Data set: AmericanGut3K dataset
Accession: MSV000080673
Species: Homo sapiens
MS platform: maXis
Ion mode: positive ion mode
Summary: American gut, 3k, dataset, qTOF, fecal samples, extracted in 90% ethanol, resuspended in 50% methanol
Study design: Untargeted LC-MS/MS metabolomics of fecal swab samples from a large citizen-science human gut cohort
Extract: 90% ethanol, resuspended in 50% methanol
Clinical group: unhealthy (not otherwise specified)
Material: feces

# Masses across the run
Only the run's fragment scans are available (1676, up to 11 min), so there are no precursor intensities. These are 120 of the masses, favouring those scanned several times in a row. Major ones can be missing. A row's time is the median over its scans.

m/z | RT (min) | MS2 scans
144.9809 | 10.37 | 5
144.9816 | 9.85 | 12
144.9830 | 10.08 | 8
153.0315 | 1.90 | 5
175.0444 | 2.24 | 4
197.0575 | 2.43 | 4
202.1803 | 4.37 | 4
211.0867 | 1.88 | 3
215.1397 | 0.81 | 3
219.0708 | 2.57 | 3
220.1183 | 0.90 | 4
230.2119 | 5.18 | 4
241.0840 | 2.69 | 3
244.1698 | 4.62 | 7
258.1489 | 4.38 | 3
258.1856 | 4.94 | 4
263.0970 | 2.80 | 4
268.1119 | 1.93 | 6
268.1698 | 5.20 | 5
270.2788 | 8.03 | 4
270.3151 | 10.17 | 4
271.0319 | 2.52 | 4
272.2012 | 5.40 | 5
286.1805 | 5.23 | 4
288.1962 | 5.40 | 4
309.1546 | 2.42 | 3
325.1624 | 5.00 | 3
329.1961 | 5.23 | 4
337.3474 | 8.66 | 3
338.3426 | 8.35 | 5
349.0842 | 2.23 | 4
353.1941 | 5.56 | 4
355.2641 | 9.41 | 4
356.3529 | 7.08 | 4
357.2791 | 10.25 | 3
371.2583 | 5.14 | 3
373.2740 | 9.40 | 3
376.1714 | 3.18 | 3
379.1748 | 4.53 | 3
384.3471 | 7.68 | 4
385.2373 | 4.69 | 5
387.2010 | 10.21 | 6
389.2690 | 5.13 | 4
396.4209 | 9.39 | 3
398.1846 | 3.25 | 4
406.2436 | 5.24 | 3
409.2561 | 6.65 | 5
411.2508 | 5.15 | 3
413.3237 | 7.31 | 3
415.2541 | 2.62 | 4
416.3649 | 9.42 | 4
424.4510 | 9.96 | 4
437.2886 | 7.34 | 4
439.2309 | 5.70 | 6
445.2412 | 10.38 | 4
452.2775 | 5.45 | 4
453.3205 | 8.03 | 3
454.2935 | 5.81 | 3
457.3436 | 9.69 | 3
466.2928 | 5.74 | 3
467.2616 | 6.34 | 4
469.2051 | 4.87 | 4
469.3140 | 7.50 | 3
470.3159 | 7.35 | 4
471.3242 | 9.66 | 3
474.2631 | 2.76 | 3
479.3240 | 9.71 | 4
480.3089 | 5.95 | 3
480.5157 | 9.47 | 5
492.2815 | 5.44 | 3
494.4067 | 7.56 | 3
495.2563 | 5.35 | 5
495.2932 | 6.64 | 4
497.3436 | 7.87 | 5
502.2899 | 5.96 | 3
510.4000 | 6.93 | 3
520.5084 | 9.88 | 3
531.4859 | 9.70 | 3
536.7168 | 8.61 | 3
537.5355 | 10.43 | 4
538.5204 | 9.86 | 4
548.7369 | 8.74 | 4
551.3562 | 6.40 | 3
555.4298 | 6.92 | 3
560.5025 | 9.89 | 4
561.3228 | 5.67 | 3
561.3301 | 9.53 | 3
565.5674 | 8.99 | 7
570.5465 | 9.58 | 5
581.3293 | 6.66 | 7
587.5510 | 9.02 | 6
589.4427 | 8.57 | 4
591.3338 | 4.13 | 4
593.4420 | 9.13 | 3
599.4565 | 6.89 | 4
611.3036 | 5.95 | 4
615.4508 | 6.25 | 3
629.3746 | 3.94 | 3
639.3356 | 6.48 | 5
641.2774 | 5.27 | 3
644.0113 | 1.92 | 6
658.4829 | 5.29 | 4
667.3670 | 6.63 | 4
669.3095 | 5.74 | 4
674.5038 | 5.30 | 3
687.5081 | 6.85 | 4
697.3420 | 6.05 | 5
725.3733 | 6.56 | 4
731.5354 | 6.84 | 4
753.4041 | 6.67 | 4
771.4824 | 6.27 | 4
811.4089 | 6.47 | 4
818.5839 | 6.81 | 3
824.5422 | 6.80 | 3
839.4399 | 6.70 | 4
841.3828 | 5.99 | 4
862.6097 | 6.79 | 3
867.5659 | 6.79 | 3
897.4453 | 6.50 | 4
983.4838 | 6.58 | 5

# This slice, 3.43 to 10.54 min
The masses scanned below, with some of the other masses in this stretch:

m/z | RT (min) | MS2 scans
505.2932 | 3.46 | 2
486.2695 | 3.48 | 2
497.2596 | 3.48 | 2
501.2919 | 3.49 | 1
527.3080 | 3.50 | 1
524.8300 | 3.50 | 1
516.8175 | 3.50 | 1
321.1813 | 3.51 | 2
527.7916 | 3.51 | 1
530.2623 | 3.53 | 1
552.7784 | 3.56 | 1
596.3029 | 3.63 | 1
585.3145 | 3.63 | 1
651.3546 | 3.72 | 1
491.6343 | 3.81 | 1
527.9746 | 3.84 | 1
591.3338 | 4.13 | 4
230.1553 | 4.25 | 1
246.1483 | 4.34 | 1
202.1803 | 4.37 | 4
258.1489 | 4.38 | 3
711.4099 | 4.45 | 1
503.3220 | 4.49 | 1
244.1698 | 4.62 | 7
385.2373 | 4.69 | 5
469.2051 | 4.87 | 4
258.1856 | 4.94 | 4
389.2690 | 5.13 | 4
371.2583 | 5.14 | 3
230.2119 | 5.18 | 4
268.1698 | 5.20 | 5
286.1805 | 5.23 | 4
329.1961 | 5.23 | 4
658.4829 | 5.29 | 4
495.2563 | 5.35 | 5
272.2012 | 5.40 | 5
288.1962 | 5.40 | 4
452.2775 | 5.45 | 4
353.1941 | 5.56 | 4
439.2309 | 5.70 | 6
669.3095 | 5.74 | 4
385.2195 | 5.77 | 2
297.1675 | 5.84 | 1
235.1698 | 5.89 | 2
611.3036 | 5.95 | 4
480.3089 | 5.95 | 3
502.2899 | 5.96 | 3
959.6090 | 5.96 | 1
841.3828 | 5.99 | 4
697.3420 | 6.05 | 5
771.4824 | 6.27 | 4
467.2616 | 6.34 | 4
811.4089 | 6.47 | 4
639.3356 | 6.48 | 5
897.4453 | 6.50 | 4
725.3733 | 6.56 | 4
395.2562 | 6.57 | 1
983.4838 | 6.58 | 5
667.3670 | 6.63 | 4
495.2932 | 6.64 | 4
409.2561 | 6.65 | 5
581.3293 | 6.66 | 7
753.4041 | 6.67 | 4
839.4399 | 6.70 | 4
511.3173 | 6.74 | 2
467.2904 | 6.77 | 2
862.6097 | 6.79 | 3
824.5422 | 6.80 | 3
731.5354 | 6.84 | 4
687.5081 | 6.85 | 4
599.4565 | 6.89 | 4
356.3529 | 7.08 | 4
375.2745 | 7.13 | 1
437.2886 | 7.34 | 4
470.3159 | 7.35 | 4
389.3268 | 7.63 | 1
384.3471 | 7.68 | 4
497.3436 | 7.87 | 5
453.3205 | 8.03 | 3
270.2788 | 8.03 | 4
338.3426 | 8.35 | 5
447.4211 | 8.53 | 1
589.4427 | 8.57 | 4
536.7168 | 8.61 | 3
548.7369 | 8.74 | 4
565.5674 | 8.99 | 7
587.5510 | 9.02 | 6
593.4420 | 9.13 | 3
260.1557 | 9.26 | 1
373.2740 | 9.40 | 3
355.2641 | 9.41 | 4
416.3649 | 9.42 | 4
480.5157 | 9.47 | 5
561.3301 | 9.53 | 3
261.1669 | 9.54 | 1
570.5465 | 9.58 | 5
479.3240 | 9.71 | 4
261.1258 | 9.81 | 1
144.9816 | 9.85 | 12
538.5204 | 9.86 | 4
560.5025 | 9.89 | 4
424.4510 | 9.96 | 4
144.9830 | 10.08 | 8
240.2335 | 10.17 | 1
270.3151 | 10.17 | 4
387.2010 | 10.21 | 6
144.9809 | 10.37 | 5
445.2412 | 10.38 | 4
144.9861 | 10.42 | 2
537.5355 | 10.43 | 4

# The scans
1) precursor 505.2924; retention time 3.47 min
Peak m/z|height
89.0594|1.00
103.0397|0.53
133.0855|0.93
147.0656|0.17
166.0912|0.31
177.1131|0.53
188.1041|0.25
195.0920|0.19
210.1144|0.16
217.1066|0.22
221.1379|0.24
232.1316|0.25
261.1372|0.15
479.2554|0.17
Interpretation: By mass alone: 103.0397 C4H7O3+, 89.0594 C4H9O2+. Possible markers: 89.0594 (polyethylene glycol unit).

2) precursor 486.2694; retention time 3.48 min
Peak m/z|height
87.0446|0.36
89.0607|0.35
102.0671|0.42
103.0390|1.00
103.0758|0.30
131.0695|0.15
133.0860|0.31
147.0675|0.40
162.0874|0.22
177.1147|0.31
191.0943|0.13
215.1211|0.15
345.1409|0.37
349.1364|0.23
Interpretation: By mass alone: 133.0860 C6H13O3+, 103.0758 C5H11O2+, 103.0390 C4H7O3+, 87.0446 C4H7O2+. Possible markers: 133.0860 (polyethylene glycol unit).

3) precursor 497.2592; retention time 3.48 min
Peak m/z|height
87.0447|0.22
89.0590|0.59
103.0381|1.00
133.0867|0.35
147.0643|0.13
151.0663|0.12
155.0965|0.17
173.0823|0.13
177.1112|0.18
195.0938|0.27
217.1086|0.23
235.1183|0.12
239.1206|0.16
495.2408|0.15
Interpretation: By mass alone: 133.0867 C6H13O3+, 103.0381 C4H7O3+, 89.0590 C4H9O2+, 87.0447 C4H7O2+. Possible markers: 133.0867 (polyethylene glycol unit), 89.0590 (polyethylene glycol unit).

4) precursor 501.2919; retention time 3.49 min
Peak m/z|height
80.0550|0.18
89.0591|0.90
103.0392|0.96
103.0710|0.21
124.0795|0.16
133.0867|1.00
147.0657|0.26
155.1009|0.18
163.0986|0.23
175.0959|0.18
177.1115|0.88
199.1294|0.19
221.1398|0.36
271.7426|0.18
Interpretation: Tentative composition C22H45O12+. A better scan would help confirm this.

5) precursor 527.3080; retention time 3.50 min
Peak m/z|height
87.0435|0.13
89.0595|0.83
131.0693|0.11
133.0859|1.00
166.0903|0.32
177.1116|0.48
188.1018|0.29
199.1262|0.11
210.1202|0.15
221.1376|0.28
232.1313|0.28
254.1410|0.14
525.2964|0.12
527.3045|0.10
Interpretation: Tentative composition C24H47O12+. A better scan would help confirm this.
Assigned peaks: 87.0435 C4H7O2+; 89.0595 C4H9O2+; 131.0693 C6H11O3+; 133.0859 C6H13O3+; 177.1116 C8H17O4+; 221.1376 C10H21O5+; 527.3045 precursor
Candidates for C24H46O12 [M+H]+, with the chance of each: 0.11 C#COCCOCCOCCOCCOCCOCCOCCOCCOCCOCCOCCO; 0.05 C=C(C)C(=O)OCCOCCOCCOCCOCCOCCOCCOCCOCCOCCO; 0.84 other

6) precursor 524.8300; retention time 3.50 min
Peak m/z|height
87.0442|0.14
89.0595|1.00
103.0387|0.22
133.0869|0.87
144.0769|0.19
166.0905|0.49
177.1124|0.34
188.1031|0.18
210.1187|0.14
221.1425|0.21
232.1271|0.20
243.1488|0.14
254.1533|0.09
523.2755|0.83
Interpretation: By mass alone: 103.0387 C4H7O3+, 89.0595 C4H9O2+, 87.0442 C4H7O2+. Possible markers: 89.0595 (polyethylene glycol unit).

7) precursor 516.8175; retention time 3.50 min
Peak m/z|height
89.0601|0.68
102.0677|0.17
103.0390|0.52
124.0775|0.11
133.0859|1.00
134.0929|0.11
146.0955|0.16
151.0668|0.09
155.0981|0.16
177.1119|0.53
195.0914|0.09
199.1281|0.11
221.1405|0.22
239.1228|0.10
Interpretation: By mass alone: 146.0955 C10H12N+, 133.0859 C6H13O3+, 103.0390 C4H7O3+, 89.0601 C4H9O2+. Possible markers: 133.0859 (polyethylene glycol unit), 89.0601 (polyethylene glycol unit).

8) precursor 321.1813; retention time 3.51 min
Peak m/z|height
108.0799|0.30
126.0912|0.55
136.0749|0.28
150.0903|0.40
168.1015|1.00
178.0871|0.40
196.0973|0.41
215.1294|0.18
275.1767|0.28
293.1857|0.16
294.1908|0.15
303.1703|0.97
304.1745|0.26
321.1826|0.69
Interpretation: Ion C17H25N2O4+, likely [M+H]+ of C17H24N2O4; structure open.
Assigned peaks: 108.0799 C7H10N+; 126.0912 C7H12NO+ (loss of C10H13NO3); 136.0749 C8H10NO+ (loss of C9H15NO3); 150.0903 C9H12NO+ (loss of C8H13NO3); 168.1015 C9H14NO2+ (loss of C8H11NO2); 196.0973 C10H14NO3+ (loss of C7H11NO); 215.1294 C14H17NO+•; 293.1857 C16H25N2O3+ (loss of CO); 303.1703 C17H23N2O3+ (loss of H2O); 321.1826 precursor

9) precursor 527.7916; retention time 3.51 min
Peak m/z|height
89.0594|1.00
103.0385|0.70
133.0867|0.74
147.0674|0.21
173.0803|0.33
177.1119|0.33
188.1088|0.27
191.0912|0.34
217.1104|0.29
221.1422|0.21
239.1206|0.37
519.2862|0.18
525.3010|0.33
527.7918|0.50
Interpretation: By mass alone: 103.0385 C4H7O3+, 89.0594 C4H9O2+. Possible markers: 89.0594 (polyethylene glycol unit).

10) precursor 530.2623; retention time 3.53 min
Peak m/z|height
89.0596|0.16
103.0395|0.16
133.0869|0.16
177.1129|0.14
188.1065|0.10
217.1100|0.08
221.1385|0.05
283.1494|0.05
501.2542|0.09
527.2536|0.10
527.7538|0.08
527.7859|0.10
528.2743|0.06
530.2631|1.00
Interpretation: By mass alone: 103.0395 C4H7O3+, 89.0596 C4H9O2+. Possible markers: 89.0596 (polyethylene glycol unit).

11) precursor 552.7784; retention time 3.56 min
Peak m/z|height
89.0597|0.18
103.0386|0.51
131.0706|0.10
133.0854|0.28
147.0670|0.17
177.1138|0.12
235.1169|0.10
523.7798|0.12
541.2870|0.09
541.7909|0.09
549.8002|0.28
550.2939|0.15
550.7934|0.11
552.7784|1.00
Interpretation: By mass alone: 131.0706 C6H11O3+, 103.0386 C4H7O3+, 89.0597 C4H9O2+. Possible markers: 89.0597 (polyethylene glycol unit).

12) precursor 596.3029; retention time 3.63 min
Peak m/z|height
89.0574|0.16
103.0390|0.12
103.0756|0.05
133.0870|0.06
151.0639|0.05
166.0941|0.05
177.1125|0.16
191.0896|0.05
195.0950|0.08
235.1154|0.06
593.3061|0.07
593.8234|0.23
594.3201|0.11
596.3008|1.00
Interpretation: By mass alone: 103.0756 C5H11O2+, 103.0390 C4H7O3+.

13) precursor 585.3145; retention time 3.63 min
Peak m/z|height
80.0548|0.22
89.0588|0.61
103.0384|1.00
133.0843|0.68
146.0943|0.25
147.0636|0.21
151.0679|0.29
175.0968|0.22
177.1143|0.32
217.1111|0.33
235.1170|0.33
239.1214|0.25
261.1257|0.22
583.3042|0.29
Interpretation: Tentative composition C26H49O14+. A better scan would help confirm this. Much of the strong signal is not assigned to this ion.

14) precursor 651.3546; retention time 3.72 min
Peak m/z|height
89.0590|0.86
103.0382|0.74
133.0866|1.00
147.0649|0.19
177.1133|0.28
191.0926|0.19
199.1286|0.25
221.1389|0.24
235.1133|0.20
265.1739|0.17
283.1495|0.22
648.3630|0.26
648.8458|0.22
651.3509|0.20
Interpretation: By mass alone: 133.0866 C6H13O3+, 103.0382 C4H7O3+, 89.0590 C4H9O2+. Possible markers: 133.0866 (polyethylene glycol unit), 89.0590 (polyethylene glycol unit).

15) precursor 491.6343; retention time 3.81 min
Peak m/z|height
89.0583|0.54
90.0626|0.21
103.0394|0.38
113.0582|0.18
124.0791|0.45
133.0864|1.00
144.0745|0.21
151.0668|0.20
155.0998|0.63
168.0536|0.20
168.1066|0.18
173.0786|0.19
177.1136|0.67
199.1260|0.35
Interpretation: By mass alone: 133.0864 C6H13O3+, 103.0394 C4H7O3+. Possible markers: 133.0864 (polyethylene glycol unit).

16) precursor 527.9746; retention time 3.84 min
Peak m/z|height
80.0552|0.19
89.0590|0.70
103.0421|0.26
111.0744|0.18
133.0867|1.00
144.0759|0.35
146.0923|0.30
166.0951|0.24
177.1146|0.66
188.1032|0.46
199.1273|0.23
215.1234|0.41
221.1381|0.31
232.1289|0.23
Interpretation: By mass alone: 144.0759 C5H10N3O2+, 133.0867 C6H13O3+, 89.0590 C4H9O2+. Possible markers: 133.0867 (polyethylene glycol unit), 89.0590 (polyethylene glycol unit).

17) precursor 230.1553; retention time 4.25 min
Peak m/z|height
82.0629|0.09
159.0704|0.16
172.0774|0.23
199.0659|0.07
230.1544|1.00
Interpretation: Tentative composition C15H20NO+. A better scan would help confirm this.

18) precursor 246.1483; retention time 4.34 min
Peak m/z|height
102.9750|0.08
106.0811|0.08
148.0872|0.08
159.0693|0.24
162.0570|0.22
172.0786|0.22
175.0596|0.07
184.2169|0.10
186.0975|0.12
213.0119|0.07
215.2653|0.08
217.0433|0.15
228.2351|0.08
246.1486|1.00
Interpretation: Tentative composition C15H20NO2+.

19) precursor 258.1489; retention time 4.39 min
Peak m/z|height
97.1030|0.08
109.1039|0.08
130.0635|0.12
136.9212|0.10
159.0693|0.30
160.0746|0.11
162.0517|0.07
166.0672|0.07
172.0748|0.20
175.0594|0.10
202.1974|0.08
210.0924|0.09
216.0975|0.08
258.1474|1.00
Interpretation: Ion C16H20NO2+, likely [M+H]+ of C16H19NO2; structure open.

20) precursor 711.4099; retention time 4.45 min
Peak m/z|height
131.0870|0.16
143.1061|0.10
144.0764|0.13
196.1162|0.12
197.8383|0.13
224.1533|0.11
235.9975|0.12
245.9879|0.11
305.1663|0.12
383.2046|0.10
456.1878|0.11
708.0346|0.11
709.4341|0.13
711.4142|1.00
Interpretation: Tentative composition C32H64NaO15+. This ion alone may not settle the call.

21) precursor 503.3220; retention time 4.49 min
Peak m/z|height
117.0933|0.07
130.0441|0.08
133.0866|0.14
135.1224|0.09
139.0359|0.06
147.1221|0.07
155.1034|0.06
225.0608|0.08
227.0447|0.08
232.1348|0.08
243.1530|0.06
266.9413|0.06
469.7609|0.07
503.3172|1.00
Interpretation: By mass alone: 133.0866 C6H13O3+. Possible markers: 133.0866 (polyethylene glycol unit).

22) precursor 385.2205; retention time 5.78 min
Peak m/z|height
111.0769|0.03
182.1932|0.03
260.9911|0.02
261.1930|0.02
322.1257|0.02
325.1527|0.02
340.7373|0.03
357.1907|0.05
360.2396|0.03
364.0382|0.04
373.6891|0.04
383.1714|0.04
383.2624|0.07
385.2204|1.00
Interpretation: Not annotated.

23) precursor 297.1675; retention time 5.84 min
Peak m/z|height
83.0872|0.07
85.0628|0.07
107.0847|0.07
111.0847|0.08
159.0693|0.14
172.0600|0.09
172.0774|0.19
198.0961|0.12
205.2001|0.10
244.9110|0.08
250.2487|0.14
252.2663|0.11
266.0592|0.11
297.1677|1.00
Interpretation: By mass alone: 107.0847 C8H11+.

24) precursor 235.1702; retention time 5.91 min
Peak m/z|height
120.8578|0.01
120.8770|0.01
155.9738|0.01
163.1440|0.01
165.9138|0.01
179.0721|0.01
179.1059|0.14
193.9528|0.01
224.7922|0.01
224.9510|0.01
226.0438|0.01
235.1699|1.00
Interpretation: [M+H]+ of C15H22O2, probably 3,5-Ditert-butyl-4-hydroxybenzaldehyde, CC(C)(C)c1cc(C=O)cc(C(C)(C)C)c1O. A better scan would help confirm this.
Assigned peaks: 179.1059 C11H15O2+ from *c1cc(C=O)cc(C(C)(C)C)c1O; 235.1699 precursor
Candidates for C15H22O2 [M+H]+, with the chance of each: 0.85 3,5-Ditert-butyl-4-hydroxybenzaldehyde, CC(C)(C)c1cc(C=O)cc(C(C)(C)C)c1O; 0.04 3,5-Di-tert-butylsalicylaldehyde, CC(C)(C)c1cc(C=O)c(O)c(C(C)(C)C)c1; 0.11 other

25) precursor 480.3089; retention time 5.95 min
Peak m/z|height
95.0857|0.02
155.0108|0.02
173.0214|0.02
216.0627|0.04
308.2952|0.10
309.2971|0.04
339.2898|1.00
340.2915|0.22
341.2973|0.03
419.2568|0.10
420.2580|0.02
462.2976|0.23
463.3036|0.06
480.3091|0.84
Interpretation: Level 3: LPE 18:1 | C23H46NO7P | [M+H]+. The chain is known only by its carbons and double bonds.
Assigned peaks: 308.2952 C20H38NO+ (loss of C3H9O6P); 339.2898 C21H39O3+ (loss of C2H8NO4P); 419.2568 C21H40O6P+ (loss of C2H7NO); 462.2976 C23H45NO6P+ (loss of H2O); 480.3091 precursor

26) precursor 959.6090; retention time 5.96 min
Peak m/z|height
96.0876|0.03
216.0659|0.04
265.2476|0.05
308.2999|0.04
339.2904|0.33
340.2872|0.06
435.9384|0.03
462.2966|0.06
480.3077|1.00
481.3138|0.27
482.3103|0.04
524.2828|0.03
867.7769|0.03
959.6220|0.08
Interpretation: Appears at about the same time as scan 25, and the two masses fit one molecule, C23H46NO7P, as [M+H]+ there and [2M+H]+ here. A weak lead: LPE 18:1, C23H46NO7P, [2M+H]+. This ion alone may not settle the call.
Assigned peaks: 216.0659 C12H10NO3+

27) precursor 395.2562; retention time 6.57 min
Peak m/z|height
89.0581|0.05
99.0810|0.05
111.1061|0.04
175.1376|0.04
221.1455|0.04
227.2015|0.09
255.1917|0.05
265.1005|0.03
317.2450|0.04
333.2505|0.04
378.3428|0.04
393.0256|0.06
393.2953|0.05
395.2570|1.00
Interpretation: Composition C24H36NaO3+; not identified further. This ion alone may not settle the call.

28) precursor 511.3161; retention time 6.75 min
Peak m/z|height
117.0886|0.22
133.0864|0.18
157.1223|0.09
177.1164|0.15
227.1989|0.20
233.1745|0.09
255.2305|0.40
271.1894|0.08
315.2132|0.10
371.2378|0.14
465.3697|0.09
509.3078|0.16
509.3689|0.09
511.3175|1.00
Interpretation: By mass alone: 157.1223 C9H17O2+, 133.0864 C6H13O3+. Possible markers: 133.0864 (polyethylene glycol unit).

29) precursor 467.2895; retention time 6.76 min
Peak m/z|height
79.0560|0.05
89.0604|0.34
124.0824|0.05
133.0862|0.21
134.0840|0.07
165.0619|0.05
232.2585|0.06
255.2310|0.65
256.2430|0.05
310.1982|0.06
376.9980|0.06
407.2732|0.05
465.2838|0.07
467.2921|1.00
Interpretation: Tentatively Menaquinone-4, CC(C)=CCCC(C)=CCCC(C)=CCCC(C)=CCC1=C(C)C(=O)c2ccccc2C1=O (C31H40O2, [M+Na]+). A better scan would help confirm this.
Assigned peaks: 255.2310 C16H31O2+; 407.2732 C31H35+; 467.2921 precursor
Candidates for C31H40O2 [M+Na]+, with the chance of each: 0.52 Menaquinone-4, CC(C)=CCCC(C)=CCCC(C)=CCCC(C)=CCC1=C(C)C(=O)c2ccccc2C1=O; 0.48 other

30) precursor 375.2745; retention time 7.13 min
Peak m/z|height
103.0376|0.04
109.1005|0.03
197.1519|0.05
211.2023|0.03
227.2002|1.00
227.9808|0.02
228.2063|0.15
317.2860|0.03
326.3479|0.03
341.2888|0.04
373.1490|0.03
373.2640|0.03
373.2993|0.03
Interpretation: Ion C20H39O6+, likely [M+H]+ of C20H38O6; structure open. A better scan would help confirm this.
Assigned peaks: 197.1519 C12H21O2+ (loss of C8H18O4); 227.2002 C14H27O2+ (loss of C6H12O4)
Candidates for C20H38O6 [M+H]+, with the chance of each: 0.10 CCCCCCCCCCCCCC(=O)OCCOCCOCC(=O)O (in silico); 0.90 other

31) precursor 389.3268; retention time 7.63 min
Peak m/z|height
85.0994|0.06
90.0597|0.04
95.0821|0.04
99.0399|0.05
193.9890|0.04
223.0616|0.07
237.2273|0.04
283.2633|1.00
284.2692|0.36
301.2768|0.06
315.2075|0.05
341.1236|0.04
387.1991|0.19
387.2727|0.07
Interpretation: Candidate ion formulas, none certain: C22H45O5+, score 0.10.

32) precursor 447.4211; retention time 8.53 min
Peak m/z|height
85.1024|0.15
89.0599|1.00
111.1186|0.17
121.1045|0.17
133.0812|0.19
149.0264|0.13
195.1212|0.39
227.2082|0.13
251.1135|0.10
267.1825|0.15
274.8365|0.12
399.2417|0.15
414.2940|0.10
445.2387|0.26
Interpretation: By mass alone: 89.0599 C4H9O2+. Possible markers: 89.0599 (polyethylene glycol unit).

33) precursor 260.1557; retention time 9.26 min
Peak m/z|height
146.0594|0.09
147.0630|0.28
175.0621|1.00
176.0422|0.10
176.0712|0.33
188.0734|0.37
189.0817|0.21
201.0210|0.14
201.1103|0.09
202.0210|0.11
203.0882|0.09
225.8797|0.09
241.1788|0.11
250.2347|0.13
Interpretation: Reads as calcium adduct ion (CaC14H24N2+).

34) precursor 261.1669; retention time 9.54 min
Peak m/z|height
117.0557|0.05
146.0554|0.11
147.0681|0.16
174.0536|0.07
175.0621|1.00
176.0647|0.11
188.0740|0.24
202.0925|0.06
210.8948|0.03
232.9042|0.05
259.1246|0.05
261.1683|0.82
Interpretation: Ion C16H22NO2+, likely [M+H]+ of C16H21NO2; structure open. The selected precursor is its M+1 isotope peak.

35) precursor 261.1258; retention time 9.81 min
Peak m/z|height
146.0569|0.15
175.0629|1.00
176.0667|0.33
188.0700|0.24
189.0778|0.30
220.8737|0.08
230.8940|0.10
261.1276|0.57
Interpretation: Tentative composition C19H17O+. A better scan would help confirm this.

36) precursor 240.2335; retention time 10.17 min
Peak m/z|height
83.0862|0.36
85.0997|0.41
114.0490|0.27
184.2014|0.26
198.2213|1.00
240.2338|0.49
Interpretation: Tentative composition C15H30NO+. A better scan would help confirm this.
Assigned peaks: 83.0862 C6H11+ (loss of C9H19NO); 198.2213 C13H28N+ (loss of C2H2O); 240.2338 precursor

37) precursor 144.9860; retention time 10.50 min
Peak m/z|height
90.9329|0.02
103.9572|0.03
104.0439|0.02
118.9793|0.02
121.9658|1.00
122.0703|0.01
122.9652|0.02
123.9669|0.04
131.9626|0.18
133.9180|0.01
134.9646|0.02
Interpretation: Tentative composition C5H2N2NaS+. Much of the strong signal is not assigned to this ion.

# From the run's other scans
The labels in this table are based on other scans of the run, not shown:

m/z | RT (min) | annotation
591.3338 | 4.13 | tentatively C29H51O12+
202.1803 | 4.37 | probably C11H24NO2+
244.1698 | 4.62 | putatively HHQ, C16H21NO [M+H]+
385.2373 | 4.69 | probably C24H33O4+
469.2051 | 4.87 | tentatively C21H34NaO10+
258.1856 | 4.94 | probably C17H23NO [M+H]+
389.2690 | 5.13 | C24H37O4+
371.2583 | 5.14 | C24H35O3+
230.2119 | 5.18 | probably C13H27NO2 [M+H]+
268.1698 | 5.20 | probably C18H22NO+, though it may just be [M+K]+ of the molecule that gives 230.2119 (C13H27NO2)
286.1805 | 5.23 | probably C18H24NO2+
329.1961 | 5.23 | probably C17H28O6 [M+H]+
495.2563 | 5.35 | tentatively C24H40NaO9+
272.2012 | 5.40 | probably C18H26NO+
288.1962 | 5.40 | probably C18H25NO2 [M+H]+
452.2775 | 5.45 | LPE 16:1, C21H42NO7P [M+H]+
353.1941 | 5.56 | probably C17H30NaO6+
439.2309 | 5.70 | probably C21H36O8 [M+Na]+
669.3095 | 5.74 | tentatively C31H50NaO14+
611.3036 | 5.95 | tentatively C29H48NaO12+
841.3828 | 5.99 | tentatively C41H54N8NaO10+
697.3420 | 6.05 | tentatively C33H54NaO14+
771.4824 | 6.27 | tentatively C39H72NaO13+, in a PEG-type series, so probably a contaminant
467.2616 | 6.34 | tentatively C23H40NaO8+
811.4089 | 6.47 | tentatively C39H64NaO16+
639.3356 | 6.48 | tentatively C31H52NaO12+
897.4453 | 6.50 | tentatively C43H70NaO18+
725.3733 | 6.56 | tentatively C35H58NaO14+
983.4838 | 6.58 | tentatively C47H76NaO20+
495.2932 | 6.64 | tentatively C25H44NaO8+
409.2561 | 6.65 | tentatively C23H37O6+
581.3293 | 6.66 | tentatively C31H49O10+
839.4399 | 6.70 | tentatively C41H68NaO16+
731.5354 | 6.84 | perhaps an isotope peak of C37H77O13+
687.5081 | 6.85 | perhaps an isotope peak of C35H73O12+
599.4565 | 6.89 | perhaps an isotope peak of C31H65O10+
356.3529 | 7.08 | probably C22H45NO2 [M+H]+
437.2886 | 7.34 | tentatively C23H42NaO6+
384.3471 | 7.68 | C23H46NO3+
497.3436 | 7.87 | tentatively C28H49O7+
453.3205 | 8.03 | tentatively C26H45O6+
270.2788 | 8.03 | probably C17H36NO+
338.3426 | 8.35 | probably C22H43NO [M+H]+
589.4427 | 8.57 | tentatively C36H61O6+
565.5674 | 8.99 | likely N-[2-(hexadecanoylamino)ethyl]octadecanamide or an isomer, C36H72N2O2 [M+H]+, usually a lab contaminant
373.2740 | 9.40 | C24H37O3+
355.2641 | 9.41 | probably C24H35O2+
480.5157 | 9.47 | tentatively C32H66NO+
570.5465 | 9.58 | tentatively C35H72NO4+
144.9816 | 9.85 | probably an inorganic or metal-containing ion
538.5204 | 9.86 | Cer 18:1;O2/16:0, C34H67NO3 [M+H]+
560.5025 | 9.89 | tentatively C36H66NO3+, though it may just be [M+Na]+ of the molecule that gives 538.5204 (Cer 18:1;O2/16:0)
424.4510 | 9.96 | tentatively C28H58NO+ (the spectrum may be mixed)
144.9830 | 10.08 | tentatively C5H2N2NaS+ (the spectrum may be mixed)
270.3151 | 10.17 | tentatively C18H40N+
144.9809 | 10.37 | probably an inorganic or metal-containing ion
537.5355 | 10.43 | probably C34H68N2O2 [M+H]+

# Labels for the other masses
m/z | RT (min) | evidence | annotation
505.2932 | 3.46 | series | probably a PEG-type polymer or detergent, in a series with steps of C2H4O
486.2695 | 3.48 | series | probably a PEG-type polymer or detergent, in a series with steps of C2H4O
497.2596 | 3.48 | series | probably a PEG-type polymer or detergent, in a series with steps of C2H4O
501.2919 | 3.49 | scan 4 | tentatively C22H45O12+, in a PEG-type series, so probably a contaminant
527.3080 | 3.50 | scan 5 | tentatively C24H47O12+, in a PEG-type series, so probably a contaminant
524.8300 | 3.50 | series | probably a PEG-type polymer or detergent, in a series with steps of C2H4O
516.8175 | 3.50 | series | probably a PEG-type polymer or detergent, in a series with steps of C2H4O
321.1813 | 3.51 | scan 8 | probably C17H24N2O4 [M+H]+
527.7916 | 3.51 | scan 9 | no label
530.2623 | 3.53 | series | probably a PEG-type polymer or detergent, in a series with steps of C2H4O
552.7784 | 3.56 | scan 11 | no label
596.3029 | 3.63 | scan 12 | no label
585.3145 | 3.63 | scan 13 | tentatively C26H49O14+ (the spectrum may be mixed), in a PEG-type series, so probably a contaminant
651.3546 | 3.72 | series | probably a PEG-type polymer or detergent, in a series with steps of C2H4O
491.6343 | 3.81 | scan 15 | no label
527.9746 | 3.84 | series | probably a PEG-type polymer or detergent, in a series with steps of C2H4O
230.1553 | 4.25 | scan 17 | tentatively C15H20NO+
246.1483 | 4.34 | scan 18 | tentatively C15H20NO2+
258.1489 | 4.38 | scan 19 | probably C16H19NO2 [M+H]+
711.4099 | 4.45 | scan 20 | tentatively C32H64NaO15+
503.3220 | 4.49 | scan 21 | no label
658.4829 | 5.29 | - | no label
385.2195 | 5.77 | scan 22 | no label
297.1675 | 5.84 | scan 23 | no label
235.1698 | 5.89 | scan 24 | likely 3,5-Ditert-butyl-4-hydroxybenzaldehyde, C15H22O2 [M+H]+, usually a lab contaminant
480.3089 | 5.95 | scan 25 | LPE 18:1, C23H46NO7P [M+H]+
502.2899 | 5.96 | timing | probably [M+Na]+ of the molecule that gives 480.3089 (LPE 18:1)
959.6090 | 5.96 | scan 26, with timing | probably [2M+H]+ of the molecule that gives 480.3089 (LPE 18:1)
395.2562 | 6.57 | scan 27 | probably C24H36NaO3+
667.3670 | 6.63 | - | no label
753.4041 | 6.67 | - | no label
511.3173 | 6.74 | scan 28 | no label
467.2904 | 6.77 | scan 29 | tentatively Menaquinone-4, C31H40O2 [M+Na]+
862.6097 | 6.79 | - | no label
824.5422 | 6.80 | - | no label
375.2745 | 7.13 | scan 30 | probably C20H38O6 [M+H]+
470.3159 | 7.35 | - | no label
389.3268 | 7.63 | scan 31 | no label
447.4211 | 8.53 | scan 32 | no label
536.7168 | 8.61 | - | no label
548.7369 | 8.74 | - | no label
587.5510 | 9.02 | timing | probably [M+Na]+ of the molecule that gives 565.5674 (likely N-[2-(hexadecanoylamino)ethyl]octadecanamide or an isomer), usually a lab contaminant
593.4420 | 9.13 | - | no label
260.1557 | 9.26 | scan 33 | probably a calcium adduct ion
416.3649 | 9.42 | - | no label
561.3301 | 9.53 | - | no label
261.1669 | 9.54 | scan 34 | perhaps an isotope peak of C16H22NO2+
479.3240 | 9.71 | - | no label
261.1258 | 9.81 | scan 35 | tentatively C19H17O+
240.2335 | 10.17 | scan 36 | tentatively C15H30NO+
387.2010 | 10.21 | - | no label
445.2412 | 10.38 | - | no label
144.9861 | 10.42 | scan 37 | tentatively C5H2N2NaS+ (the spectrum may be mixed)

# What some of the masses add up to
- At 5.95 min, 3 masses probably come from one molecule, LPE 18:1 (C23H46NO7P): 480.3089 [M+H]+, 502.2899 [M+Na]+ and 959.6090 [2M+H]+.
- At 8.99 min, 2 masses probably come from one molecule, likely N-[2-(hexadecanoylamino)ethyl]octadecanamide or an isomer (C36H72N2O2), usually a lab contaminant: 565.5674 [M+H]+ and 587.5510 [M+Na]+.